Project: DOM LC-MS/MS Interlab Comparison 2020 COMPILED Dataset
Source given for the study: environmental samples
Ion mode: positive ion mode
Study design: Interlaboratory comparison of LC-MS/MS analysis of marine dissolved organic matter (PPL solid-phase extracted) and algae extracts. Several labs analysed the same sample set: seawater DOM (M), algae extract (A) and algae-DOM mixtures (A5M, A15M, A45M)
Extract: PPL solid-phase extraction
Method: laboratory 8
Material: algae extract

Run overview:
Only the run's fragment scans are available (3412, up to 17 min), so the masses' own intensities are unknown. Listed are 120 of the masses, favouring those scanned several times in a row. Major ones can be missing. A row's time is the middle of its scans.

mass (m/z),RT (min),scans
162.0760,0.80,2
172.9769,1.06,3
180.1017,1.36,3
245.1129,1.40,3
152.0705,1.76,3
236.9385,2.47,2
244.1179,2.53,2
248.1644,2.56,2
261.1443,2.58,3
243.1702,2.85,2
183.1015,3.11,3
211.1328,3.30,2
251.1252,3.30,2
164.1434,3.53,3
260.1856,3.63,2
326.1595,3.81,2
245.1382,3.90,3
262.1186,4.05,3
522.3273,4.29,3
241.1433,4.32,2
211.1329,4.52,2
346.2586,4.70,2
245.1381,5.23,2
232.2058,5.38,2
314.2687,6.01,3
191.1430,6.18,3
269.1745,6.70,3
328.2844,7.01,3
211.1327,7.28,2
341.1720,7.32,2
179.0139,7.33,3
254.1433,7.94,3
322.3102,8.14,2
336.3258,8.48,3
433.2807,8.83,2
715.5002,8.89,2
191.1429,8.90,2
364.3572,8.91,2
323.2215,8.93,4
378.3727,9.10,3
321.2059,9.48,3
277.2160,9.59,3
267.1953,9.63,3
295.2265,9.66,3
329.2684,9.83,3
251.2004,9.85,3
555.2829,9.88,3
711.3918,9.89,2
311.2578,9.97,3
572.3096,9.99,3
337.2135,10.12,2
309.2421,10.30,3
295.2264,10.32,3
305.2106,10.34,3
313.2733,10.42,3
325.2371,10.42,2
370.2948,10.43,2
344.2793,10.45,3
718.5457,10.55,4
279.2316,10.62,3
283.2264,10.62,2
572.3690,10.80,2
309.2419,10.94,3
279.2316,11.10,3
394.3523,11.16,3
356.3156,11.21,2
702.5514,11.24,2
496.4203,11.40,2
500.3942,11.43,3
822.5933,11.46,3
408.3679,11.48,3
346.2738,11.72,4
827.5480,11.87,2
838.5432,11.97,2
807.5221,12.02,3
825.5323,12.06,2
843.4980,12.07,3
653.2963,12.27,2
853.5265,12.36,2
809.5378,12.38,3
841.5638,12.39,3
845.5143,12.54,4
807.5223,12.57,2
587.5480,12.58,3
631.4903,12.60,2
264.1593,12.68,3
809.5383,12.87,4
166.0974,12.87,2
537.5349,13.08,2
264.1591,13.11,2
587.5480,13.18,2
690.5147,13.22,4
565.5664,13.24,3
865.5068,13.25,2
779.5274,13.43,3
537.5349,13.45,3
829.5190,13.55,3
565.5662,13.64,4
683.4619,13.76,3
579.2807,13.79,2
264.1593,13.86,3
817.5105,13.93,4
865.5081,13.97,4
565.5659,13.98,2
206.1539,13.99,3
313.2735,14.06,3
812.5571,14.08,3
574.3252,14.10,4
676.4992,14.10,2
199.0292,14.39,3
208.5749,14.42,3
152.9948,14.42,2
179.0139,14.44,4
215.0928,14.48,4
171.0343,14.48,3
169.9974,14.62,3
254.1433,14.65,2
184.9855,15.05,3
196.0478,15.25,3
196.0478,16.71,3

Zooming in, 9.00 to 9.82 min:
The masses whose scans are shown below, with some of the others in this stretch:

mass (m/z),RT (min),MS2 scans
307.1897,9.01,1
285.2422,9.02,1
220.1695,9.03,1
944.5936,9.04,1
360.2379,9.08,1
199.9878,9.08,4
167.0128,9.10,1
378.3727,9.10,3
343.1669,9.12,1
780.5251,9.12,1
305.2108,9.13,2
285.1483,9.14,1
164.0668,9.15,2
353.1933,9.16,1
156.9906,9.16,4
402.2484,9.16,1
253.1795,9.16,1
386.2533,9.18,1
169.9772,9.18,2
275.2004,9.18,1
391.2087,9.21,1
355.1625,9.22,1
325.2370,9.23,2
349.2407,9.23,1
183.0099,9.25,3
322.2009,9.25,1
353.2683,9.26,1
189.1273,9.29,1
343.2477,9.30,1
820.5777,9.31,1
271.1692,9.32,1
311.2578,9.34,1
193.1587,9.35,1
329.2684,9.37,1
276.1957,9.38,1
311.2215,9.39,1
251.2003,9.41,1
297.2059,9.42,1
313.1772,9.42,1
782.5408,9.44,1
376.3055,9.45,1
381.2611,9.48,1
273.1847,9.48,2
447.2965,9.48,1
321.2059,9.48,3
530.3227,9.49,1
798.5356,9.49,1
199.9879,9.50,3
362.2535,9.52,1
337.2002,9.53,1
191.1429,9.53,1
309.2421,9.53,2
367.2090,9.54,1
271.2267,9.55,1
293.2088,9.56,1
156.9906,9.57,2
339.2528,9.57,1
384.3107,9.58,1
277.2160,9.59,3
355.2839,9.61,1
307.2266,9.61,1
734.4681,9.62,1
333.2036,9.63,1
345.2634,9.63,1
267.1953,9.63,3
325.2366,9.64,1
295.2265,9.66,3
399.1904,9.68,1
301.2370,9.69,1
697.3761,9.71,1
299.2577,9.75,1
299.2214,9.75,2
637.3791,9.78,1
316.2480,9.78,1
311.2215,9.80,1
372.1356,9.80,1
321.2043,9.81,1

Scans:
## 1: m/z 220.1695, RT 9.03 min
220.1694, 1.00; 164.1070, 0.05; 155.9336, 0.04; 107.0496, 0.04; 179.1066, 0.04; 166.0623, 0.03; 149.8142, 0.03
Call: Best ion formula, uncertain: C14H22NO+.

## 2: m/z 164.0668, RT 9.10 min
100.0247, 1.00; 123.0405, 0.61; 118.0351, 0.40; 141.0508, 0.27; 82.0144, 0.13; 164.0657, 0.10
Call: Likely magnesium adduct ion: MgC6H10N3O+. (p = 0.56)

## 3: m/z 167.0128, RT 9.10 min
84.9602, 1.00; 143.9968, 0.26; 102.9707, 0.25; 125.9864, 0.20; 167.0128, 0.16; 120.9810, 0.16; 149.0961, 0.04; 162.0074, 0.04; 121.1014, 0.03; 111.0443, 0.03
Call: Reads as inorganic or metal-containing ion. (p = 0.80)

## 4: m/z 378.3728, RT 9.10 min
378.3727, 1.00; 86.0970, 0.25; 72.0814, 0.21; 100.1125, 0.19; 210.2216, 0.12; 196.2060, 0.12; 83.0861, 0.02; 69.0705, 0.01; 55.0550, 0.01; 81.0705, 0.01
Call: Best ion formula, uncertain: C25H48NO+. (p = 0.69).
Peaks: 69.0705: C5H9+; 72.0814: C4H10N+; 83.0861: C6H11+; 86.0970: C5H12N+; 100.1125: C6H14N+; 196.2060: C13H26N+ (loss of C12H22O); 210.2216: C14H28N+ (loss of C11H20O); 378.3727: precursor

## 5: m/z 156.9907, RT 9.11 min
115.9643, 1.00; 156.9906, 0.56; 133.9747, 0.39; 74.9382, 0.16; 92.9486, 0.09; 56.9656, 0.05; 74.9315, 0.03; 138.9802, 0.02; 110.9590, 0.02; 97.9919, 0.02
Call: Reads as inorganic or metal-containing ion. (p = 0.80)

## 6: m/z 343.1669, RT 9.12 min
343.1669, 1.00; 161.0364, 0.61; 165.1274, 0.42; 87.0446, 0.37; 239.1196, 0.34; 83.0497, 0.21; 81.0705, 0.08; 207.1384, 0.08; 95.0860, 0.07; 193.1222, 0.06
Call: Ion formula C19H28KO3+; adduct and structure open. Another ion of the same compound would help confirm this. (p = 0.93).
Peaks: 81.0705: C6H9+; 83.0497: C5H7O+; 87.0446: C4H7O2+; 95.0860: C7H11+; 161.0364: C8H10KO+ (loss of C11H18O2); 165.1274: C11H17O+ (loss of C8H11KO2); 193.1222: C12H17O2+ (loss of C7H11KO); 207.1384: C13H19O2+ (loss of C6H9KO); 239.1196: C15H20K+ (loss of C4H8O3); 343.1669: precursor

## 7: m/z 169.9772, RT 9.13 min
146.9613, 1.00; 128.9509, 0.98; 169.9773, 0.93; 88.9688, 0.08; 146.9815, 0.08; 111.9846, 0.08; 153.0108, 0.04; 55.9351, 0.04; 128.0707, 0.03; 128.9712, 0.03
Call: Reads as inorganic or metal-containing ion. (p = 0.80)

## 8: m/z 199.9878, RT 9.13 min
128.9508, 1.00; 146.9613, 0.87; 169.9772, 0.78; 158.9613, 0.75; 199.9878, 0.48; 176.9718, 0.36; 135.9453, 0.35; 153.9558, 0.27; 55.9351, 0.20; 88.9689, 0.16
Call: Reads as inorganic or metal-containing ion. (p = 0.80)

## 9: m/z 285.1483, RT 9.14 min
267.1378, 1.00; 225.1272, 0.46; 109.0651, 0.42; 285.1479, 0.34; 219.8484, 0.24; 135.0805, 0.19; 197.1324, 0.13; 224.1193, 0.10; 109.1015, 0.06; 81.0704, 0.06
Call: Ion formula C18H21O3+; adduct and structure open. (p = 0.98).
Peaks: 81.0704: C6H9+; 109.0651: C7H9O+ (loss of C11H12O2); 109.1015: C8H13+ (loss of C10H8O3); 135.0805: C9H11O+ (loss of C9H10O2); 197.1324: C15H17+ (loss of C3H4O3); 225.1272: C16H17O+ (loss of C2H4O2); 267.1378: C18H19O2+ (loss of H2O); 285.1479: precursor

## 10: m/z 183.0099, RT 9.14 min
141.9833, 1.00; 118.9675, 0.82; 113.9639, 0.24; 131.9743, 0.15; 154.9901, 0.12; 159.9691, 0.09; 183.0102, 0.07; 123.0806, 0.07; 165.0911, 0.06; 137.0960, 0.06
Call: Reads as inorganic or metal-containing ion. (p = 0.80)

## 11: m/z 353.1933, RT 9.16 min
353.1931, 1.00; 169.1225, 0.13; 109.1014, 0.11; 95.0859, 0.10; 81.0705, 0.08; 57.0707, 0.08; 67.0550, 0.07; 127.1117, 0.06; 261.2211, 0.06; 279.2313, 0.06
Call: Ion formula C17H30NaO6+; adduct and structure open. Another ion of the same compound would help confirm this. (p = 0.96).
Peaks: 57.0707: C4H9+; 67.0550: C5H7+; 81.0705: C6H9+; 95.0859: C7H11+; 109.1014: C8H13+; 127.1117: C8H15O+; 169.1225: C10H17O2+ (loss of C7H13NaO4); 353.1931: precursor

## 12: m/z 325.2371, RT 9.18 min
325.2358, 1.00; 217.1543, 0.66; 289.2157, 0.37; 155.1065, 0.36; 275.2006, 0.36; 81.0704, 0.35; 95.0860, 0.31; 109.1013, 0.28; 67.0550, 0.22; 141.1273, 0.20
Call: Precursor loses 2 H2O to 289.2157. Small ions: 155.1065 C9H15O2+, 141.1273 C9H17O+, 109.1013 C8H13+, 95.0860 C7H11+, 81.0704 C6H9+.

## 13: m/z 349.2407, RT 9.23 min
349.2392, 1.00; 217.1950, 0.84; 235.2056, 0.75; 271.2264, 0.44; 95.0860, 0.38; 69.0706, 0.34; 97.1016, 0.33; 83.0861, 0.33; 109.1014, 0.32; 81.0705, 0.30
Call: Best ion formula, uncertain: C18H37O4S+. Another ion of the same compound would help confirm this. (p = 0.77).
Peaks: 69.0706: C5H9+; 81.0705: C6H9+; 83.0861: C6H11+; 95.0860: C7H11+; 97.1016: C7H13+; 109.1014: C8H13+; 217.1950: C16H25+; 235.2056: C16H27O+; 271.2264: C16H31O3+ (loss of C2H6OS); 349.2392: precursor

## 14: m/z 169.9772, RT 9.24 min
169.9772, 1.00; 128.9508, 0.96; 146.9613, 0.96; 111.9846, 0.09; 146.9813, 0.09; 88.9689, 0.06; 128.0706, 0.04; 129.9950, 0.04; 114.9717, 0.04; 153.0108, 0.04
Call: Reads as inorganic or metal-containing ion. (p = 0.80)

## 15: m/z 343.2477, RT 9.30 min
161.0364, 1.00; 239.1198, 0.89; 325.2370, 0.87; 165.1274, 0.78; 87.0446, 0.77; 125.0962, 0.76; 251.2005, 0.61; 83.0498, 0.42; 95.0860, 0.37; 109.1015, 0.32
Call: Ion formula C19H35O5+; adduct and structure open. (p = 0.98).
Peaks: 83.0498: C5H7O+; 87.0446: C4H7O2+; 95.0860: C7H11+; 109.1015: C8H13+; 125.0962: C8H13O+; 165.1274: C11H17O+ (loss of C8H18O4); 251.2005: C16H27O2+ (loss of C3H8O3); 325.2370: C19H33O4+ (loss of H2O)

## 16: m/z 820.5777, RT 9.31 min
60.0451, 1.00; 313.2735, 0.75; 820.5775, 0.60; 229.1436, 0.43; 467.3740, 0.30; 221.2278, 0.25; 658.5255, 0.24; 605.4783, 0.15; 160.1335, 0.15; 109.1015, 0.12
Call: Precursor loses C6H10O5 to 658.5255. Small ions: 160.1335 C8H18NO2+, 109.1015 C8H13+.

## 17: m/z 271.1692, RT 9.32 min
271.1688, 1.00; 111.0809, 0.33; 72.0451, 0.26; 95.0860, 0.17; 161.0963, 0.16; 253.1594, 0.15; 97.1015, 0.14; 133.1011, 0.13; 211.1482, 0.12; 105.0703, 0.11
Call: Ion formula C18H23O2+; adduct and structure open. (p = 0.95).
Peaks: 95.0860: C7H11+ (loss of C11H12O2); 97.1015: C7H13+ (loss of C11H10O2); 105.0703: C8H9+ (loss of C10H14O2); 111.0809: C7H11O+ (loss of C11H12O); 133.1011: C10H13+ (loss of C8H10O2); 161.0963: C11H13O+ (loss of C7H10O); 211.1482: C16H19+ (loss of C2H4O2); 253.1594: C18H21O+ (loss of H2O); 271.1688: precursor

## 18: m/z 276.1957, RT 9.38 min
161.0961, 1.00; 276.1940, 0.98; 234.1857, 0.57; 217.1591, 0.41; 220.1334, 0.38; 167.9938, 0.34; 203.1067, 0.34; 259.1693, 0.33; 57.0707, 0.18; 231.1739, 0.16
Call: Candidate ion formulas, none certain: C17H26NO2+ 0.88. Under C17H26NO2+: assigned ions: 259.1693 C17H23O2+, 234.1857 C15H24NO+, 231.1739 C16H23O+, 220.1334 C13H18NO2+, 217.1591 C15H21O+, 203.1067 C13H15O2+, 161.0961 C11H13O+, 57.0707 C4H9+. Precursor loses NH3 to 259.1693, C2H2O to 234.1857, CH3NO to 231.1739, C4H8 to 220.1334.

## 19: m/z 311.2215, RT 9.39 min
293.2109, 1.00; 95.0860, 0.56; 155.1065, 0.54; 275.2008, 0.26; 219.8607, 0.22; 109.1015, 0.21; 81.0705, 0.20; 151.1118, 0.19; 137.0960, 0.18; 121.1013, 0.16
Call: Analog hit: 8-hydroxy-8-(3-octyloxiran-2-yl)octanoic acid | CCCCCCCCC1OC1C(O)CCCCCCC(=O)O | [M+H-H2O]+ | delta +13.9793 | +O -H2. Ion formula C18H31O4+. Treat the relationship as a lead only.
Peaks: 81.0705: C6H9+; 95.0860: C7H11+; 109.1015: C8H13+; 121.1013: C9H13+ (loss of C9H18O4); 137.0960: C9H13O+ (loss of C9H18O3); 151.1118: C10H15O+ (loss of C8H16O3); 155.1065: C9H15O2+ (loss of C9H16O2); 275.2008: C18H27O2+ (loss of 2 H2O); 293.2109: C18H29O3+ (loss of H2O)

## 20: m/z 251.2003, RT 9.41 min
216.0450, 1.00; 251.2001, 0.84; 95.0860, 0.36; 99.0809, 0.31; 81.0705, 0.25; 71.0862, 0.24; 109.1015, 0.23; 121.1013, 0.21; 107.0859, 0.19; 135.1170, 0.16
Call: Ion formula C16H27O2+; adduct and structure open. (p = 1.00).
Peaks: 71.0862: C5H11+ (loss of C11H16O2); 81.0705: C6H9+ (loss of C10H18O2); 95.0860: C7H11+ (loss of C9H16O2); 99.0809: C6H11O+ (loss of C10H16O); 107.0859: C8H11+ (loss of C8H16O2); 109.1015: C8H13+ (loss of C8H14O2); 121.1013: C9H13+ (loss of C7H14O2); 135.1170: C10H15+ (loss of C6H12O2); 251.2001: precursor

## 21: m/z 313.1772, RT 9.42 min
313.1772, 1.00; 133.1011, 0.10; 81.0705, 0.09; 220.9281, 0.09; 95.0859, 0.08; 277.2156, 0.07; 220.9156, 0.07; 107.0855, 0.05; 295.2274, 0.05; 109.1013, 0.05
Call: Ion formula C18H26NaO3+; adduct and structure open. Another ion of the same compound would help confirm this. (p = 0.97).
Peaks: 81.0705: C6H9+; 95.0859: C7H11+; 107.0855: C8H11+; 109.1013: C8H13+; 133.1011: C10H13+ (loss of C8H13NaO3); 313.1772: precursor

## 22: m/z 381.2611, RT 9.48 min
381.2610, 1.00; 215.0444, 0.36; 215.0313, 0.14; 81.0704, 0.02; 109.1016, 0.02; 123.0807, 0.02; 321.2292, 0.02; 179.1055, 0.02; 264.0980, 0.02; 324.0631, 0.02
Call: Best ion formula, uncertain: C20H38NaO5+. Another ion of the same compound would help confirm this.

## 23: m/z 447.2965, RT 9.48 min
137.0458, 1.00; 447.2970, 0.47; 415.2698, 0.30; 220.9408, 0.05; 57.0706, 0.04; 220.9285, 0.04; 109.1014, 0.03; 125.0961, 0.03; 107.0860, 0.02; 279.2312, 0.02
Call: Candidate ion formulas, none certain: C24H39N4O4+ 0.17. Small ions: 137.0458 C5H5N4O+.

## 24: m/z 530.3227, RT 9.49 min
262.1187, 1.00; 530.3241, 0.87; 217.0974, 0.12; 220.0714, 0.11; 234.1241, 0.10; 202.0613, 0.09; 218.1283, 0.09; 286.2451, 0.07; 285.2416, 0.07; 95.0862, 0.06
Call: Small ions: 95.0862 C7H11+.

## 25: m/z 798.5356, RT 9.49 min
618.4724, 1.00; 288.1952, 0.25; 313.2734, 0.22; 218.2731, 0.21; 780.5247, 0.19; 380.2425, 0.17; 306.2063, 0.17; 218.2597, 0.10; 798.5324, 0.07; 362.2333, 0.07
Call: Best ion formula, uncertain: C43H76NO12+. (p = 0.68).
Peaks: 306.2063: C18H28NO3+; 313.2734: C19H37O3+; 362.2333: C21H32NO4+; 618.4724: C37H64NO6+ (loss of C6H12O6); 780.5247: C43H74NO11+ (loss of H2O); 798.5324: precursor

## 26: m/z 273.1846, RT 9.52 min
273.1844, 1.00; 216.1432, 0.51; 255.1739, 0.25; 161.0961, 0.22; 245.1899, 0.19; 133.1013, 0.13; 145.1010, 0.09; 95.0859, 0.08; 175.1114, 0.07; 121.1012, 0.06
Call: Ion formula C18H25O2+; adduct and structure open. (p = 0.99).
Peaks: 95.0859: C7H11+ (loss of C11H14O2); 121.1012: C9H13+ (loss of C9H12O2); 133.1013: C10H13+ (loss of C8H12O2); 145.1010: C11H13+ (loss of C7H12O2); 161.0961: C11H13O+ (loss of C7H12O); 175.1114: C12H15O+ (loss of C6H10O); 245.1899: C17H25O+ (loss of CO); 255.1739: C18H23O+ (loss of H2O); 273.1844: precursor

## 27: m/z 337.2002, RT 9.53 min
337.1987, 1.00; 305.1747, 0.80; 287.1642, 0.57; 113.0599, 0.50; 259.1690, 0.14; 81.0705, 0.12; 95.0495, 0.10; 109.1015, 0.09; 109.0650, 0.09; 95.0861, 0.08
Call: Candidate ion formulas, none certain: C19H29O5+ 0.76. Under C19H29O5+: fragment formulas: 305.1747 C18H25O4+, 287.1642 C18H23O3+, 259.1690 C17H23O2+, 113.0599 C6H9O2+, 109.1015 C8H13+, 109.0650 C7H9O+, 95.0861 C7H11+, 95.0495 C6H7O+, 81.0705 C6H9+. Precursor loses CH4O to 305.1747.

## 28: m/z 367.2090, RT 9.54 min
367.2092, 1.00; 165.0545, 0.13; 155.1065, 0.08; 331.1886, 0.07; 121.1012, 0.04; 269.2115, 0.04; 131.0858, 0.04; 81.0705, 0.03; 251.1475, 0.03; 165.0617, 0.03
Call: Best ion formula, uncertain: C18H32NaO6+. Another ion of the same compound would help confirm this. (p = 0.81).
Peaks: 81.0705: C6H9+; 121.1012: C9H13+; 131.0858: C10H11+; 155.1065: C9H15O2+; 165.0545: C9H9O3+; 269.2115: C16H29O3+ (loss of C2H3NaO3); 367.2092: precursor

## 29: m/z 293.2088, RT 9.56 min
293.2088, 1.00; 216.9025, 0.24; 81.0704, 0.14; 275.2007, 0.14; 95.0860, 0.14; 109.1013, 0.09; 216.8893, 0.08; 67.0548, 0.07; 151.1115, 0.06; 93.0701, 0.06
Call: Small ions: 109.1013 C8H13+, 95.0860 C7H11+, 93.0701 C7H9+, 81.0704 C6H9+.

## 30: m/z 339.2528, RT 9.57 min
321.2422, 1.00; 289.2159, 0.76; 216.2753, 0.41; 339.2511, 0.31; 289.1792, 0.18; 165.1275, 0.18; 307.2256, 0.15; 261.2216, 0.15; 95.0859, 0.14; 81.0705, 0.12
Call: Likely formula C20H34O4 ([M+H]+, ion C20H35O4+). (p = 0.85).
Peaks: 81.0705: C6H9+; 95.0859: C7H11+; 165.1275: C11H17O+ (loss of C9H18O3); 261.2216: C18H29O+ (loss of C2H6O3); 289.2159: C19H29O2+; 321.2422: C20H33O3+ (loss of H2O); 339.2511: precursor

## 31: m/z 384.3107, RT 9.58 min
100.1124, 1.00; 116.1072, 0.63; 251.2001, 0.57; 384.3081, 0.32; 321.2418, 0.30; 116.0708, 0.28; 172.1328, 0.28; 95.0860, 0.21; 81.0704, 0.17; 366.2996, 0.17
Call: Best ion formula, uncertain: C22H42NO4+. (p = 0.78).
Peaks: 81.0704: C6H9+; 95.0860: C7H11+; 100.1124: C6H14N+; 116.0708: C5H10NO2+; 116.1072: C6H14NO+; 172.1328: C9H18NO2+; 251.2001: C16H27O2+ (loss of C6H15NO2); 384.3081: precursor

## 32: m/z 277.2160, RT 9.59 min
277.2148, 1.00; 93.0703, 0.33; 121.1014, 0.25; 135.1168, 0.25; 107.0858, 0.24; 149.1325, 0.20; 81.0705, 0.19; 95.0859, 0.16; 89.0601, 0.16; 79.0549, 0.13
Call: Candidate ion formulas, none certain: C18H29O2+ 0.91. Under C18H29O2+: assigned product ions: 149.1325 C11H17+, 135.1168 C10H15+, 121.1014 C9H13+, 107.0858 C8H11+, 95.0859 C7H11+, 93.0703 C7H9+, 81.0705 C6H9+, 79.0549 C6H7+.

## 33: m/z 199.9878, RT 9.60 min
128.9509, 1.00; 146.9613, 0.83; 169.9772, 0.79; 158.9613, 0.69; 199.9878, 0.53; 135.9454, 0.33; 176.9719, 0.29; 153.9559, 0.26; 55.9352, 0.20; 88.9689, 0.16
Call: Reads as inorganic or metal-containing ion. (p = 0.80)

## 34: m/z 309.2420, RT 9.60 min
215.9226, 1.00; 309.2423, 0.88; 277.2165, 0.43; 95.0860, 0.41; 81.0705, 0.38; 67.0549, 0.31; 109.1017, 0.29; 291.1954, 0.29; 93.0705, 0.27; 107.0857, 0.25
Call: Likely formula C19H32O3 ([M+H]+, ion C19H33O3+). (p = 0.84).
Peaks: 67.0549: C5H7+; 81.0705: C6H9+; 93.0705: C7H9+; 95.0860: C7H11+; 107.0857: C8H11+; 109.1017: C8H13+; 277.2165: C18H29O2+ (loss of CH4O); 309.2423: precursor

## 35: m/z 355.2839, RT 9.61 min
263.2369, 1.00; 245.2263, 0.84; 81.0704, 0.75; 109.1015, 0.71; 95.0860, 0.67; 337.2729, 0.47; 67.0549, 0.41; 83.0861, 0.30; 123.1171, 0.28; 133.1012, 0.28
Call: Likely formula C21H38O4 ([M+H]+, ion C21H39O4+). (p = 0.96).
Peaks: 67.0549: C5H7+; 81.0704: C6H9+; 83.0861: C6H11+; 95.0860: C7H11+; 109.1015: C8H13+; 123.1171: C9H15+; 133.1012: C10H13+; 245.2263: C18H29+; 263.2369: C18H31O+ (loss of C3H8O3)

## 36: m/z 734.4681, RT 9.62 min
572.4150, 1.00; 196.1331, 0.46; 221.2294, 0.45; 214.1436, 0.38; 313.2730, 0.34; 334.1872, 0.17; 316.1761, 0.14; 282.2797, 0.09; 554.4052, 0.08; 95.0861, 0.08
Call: Likely formula C37H67NO13 ([M+H]+, ion C37H68NO13+). (p = 0.88).
Peaks: 95.0861: C7H11+; 196.1331: C11H18NO2+; 214.1436: C11H20NO3+; 282.2797: C18H36NO+; 316.1761: C15H26NO6+; 334.1872: C15H28NO7+; 554.4052: C31H56NO7+ (loss of C6H12O6); 572.4150: C31H58NO8+ (loss of C6H10O5)

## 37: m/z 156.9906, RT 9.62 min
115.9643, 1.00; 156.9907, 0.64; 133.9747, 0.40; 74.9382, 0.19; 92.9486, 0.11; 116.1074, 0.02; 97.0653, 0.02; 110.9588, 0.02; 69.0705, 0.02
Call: Reads as inorganic or metal-containing ion. (p = 0.80)

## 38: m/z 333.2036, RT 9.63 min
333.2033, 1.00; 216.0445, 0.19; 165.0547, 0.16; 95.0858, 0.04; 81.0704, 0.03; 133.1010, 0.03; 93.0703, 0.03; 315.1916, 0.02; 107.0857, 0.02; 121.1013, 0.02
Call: Best ion formula, uncertain: C18H30NaO4+. The call may need more than this one scan. (p = 0.51).
Peaks: 81.0704: C6H9+; 93.0703: C7H9+; 95.0858: C7H11+; 107.0857: C8H11+; 121.1013: C9H13+; 133.1010: C10H13+; 165.0547: C9H9O3+; 333.2033: precursor

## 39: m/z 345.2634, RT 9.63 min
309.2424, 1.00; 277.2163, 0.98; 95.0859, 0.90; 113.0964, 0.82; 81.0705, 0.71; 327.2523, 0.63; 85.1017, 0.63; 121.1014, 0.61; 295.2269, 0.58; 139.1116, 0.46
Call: Tentatively the lipid FA 18:1;O3 methyl ester (C19H36O5, [M+H]+). (p = 0.51).
Peaks: 81.0705: C6H9+; 85.1017: C6H13+; 95.0859: C7H11+; 113.0964: C7H13O+; 121.1014: C9H13+; 139.1116: C9H15O+; 277.2163: C18H29O2+; 295.2269: C18H31O3+; 309.2424: C19H33O3+ (loss of 2 H2O)

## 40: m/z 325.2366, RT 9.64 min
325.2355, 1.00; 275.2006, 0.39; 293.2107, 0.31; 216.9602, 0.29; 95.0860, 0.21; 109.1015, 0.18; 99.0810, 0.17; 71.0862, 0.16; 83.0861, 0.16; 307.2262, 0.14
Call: Precursor loses H2O to 307.2262, CH4O to 293.2107. Small ions: 109.1015 C8H13+, 99.0810 C6H11O+, 95.0860 C7H11+, 83.0861 C6H11+.

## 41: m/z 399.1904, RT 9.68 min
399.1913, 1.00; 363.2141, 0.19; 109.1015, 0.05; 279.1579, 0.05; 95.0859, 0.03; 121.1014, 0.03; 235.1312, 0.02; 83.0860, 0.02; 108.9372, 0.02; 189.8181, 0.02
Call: Candidate ion formulas, none certain: C25H32ClS+ 0.12. Precursor loses HCl to 363.2141. Small ions: 121.1014 C9H13+, 109.1015 C8H13+, 95.0859 C7H11+, 83.0860 C6H11+.

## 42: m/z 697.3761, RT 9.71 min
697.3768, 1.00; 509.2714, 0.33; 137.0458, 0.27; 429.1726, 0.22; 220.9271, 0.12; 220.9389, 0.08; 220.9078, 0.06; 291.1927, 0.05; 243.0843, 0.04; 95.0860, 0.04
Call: Best ion formula, uncertain: C34H58NaO13+. This scan alone may not settle the call. (p = 0.73).
Peaks: 95.0860: C7H11+; 243.0843: C9H16NaO6+; 291.1927: C16H28NaO3+; 429.1726: C18H30NaO10+; 509.2714: C25H42NaO9+ (loss of C9H16O4); 697.3768: precursor

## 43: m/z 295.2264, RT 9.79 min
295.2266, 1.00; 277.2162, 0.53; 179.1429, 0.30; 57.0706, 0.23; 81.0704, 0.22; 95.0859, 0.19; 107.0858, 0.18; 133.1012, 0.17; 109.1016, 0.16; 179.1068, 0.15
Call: Likely formula C18H30O3 ([M+H]+, ion C18H31O3+). (p = 0.84).
Peaks: 57.0706: C4H9+; 81.0704: C6H9+; 95.0859: C7H11+; 107.0858: C8H11+ (loss of C10H20O3); 109.1016: C8H13+ (loss of C10H18O3); 133.1012: C10H13+ (loss of C8H18O3); 179.1068: C11H15O2+ (loss of C7H16O); 179.1429: C12H19O+ (loss of C6H12O2); 277.2162: C18H29O2+ (loss of H2O); 295.2266: precursor

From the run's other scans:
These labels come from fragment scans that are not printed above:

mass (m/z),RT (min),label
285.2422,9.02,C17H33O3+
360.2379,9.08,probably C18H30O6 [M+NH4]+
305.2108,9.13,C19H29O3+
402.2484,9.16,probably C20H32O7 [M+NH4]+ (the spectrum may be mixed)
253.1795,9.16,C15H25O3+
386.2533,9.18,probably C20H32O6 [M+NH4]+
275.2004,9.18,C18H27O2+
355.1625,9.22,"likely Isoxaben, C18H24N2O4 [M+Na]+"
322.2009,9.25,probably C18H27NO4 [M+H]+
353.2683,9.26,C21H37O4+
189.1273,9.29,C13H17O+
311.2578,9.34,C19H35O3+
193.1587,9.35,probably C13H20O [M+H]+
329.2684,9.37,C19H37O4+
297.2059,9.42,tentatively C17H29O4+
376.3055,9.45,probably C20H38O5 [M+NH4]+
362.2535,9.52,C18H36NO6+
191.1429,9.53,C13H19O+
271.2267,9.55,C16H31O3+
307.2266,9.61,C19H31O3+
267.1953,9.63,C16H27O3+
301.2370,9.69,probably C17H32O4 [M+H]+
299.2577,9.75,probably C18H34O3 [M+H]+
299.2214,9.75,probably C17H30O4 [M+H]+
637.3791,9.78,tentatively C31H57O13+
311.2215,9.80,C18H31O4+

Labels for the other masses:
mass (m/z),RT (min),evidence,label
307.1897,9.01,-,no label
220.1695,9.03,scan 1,tentatively C14H22NO+
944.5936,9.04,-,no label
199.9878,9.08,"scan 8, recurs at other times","probably an inorganic or metal-containing ion (perhaps background, or a peak's tail)"
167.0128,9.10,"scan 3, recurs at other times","probably an inorganic or metal-containing ion (perhaps background, or a peak's tail)"
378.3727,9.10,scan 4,tentatively C25H48NO+
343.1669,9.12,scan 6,probably C19H28KO3+
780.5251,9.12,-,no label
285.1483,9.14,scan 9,C18H21O3+
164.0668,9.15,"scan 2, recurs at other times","probably a magnesium adduct ion (perhaps background, or a peak's tail)"
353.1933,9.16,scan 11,probably C17H30NaO6+
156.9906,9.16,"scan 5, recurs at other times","probably an inorganic or metal-containing ion (perhaps background, or a peak's tail)"
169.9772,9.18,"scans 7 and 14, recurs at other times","probably an inorganic or metal-containing ion (perhaps background, or a peak's tail)"
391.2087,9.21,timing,probably [M+Na]+ of the molecule that gives 386.2533 (C20H32O6)
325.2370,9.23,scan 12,no label
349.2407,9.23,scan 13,tentatively C18H37O4S+
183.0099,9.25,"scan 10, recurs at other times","probably an inorganic or metal-containing ion (perhaps background, or a peak's tail)"
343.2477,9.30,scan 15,C19H35O5+
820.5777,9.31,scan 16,no label
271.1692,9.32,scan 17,C18H23O2+
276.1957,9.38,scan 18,no label
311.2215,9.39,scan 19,C18H31O4+
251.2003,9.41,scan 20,C16H27O2+
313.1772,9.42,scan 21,probably C18H26NaO3+
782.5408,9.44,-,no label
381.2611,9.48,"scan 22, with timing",probably [M+Na]+ of the molecule that gives 376.3055 (C20H38O5)
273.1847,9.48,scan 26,C18H25O2+
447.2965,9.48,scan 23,no label
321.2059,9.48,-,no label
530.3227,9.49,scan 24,no label
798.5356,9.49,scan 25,tentatively C43H76NO12+
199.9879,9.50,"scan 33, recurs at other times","probably an inorganic or metal-containing ion (perhaps background, or a peak's tail)"
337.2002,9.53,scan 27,no label
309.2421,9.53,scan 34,probably C19H32O3 [M+H]+
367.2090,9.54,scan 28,tentatively C18H32NaO6+
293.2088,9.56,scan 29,no label
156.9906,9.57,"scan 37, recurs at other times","probably an inorganic or metal-containing ion (perhaps background, or a peak's tail)"
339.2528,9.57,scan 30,probably C20H34O4 [M+H]+
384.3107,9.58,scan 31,tentatively C22H42NO4+
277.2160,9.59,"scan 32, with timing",probably [M+H-H2O]+ of the molecule that gives 295.2265 (C18H30O3)
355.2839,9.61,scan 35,probably C21H38O4 [M+H]+
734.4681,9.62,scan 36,probably C37H67NO13 [M+H]+
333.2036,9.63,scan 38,tentatively C18H30NaO4+
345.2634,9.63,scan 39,"tentatively FA 18:1;O3 methyl ester, C19H36O5 [M+H]+"
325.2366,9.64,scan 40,no label
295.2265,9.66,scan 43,probably C18H30O3 [M+H]+
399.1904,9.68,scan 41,no label
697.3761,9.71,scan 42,tentatively C34H58NaO13+
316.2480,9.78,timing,probably [M+NH4]+ of the molecule that gives 299.2214 (C17H30O4)
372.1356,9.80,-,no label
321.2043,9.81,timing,probably [M+Na]+ of the molecule that gives 299.2214 (C17H30O4)

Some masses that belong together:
- At 9.18 min, 2 masses probably come from one molecule, C20H32O6: 386.2533 [M+NH4]+ and 391.2087 [M+Na]+.
- At 9.45 min, 2 masses probably come from one molecule, C20H38O5: 376.3055 [M+NH4]+ and 381.2611 [M+Na]+.
- At 9.66 min, 2 masses probably come from one molecule, C18H30O3: 295.2265 [M+H]+ and 277.2160 [M+H-H2O]+.
- At 9.75 min, 3 masses probably come from one molecule, C17H30O4: 299.2214 [M+H]+, 321.2043 [M+Na]+ and 316.2480 [M+NH4]+.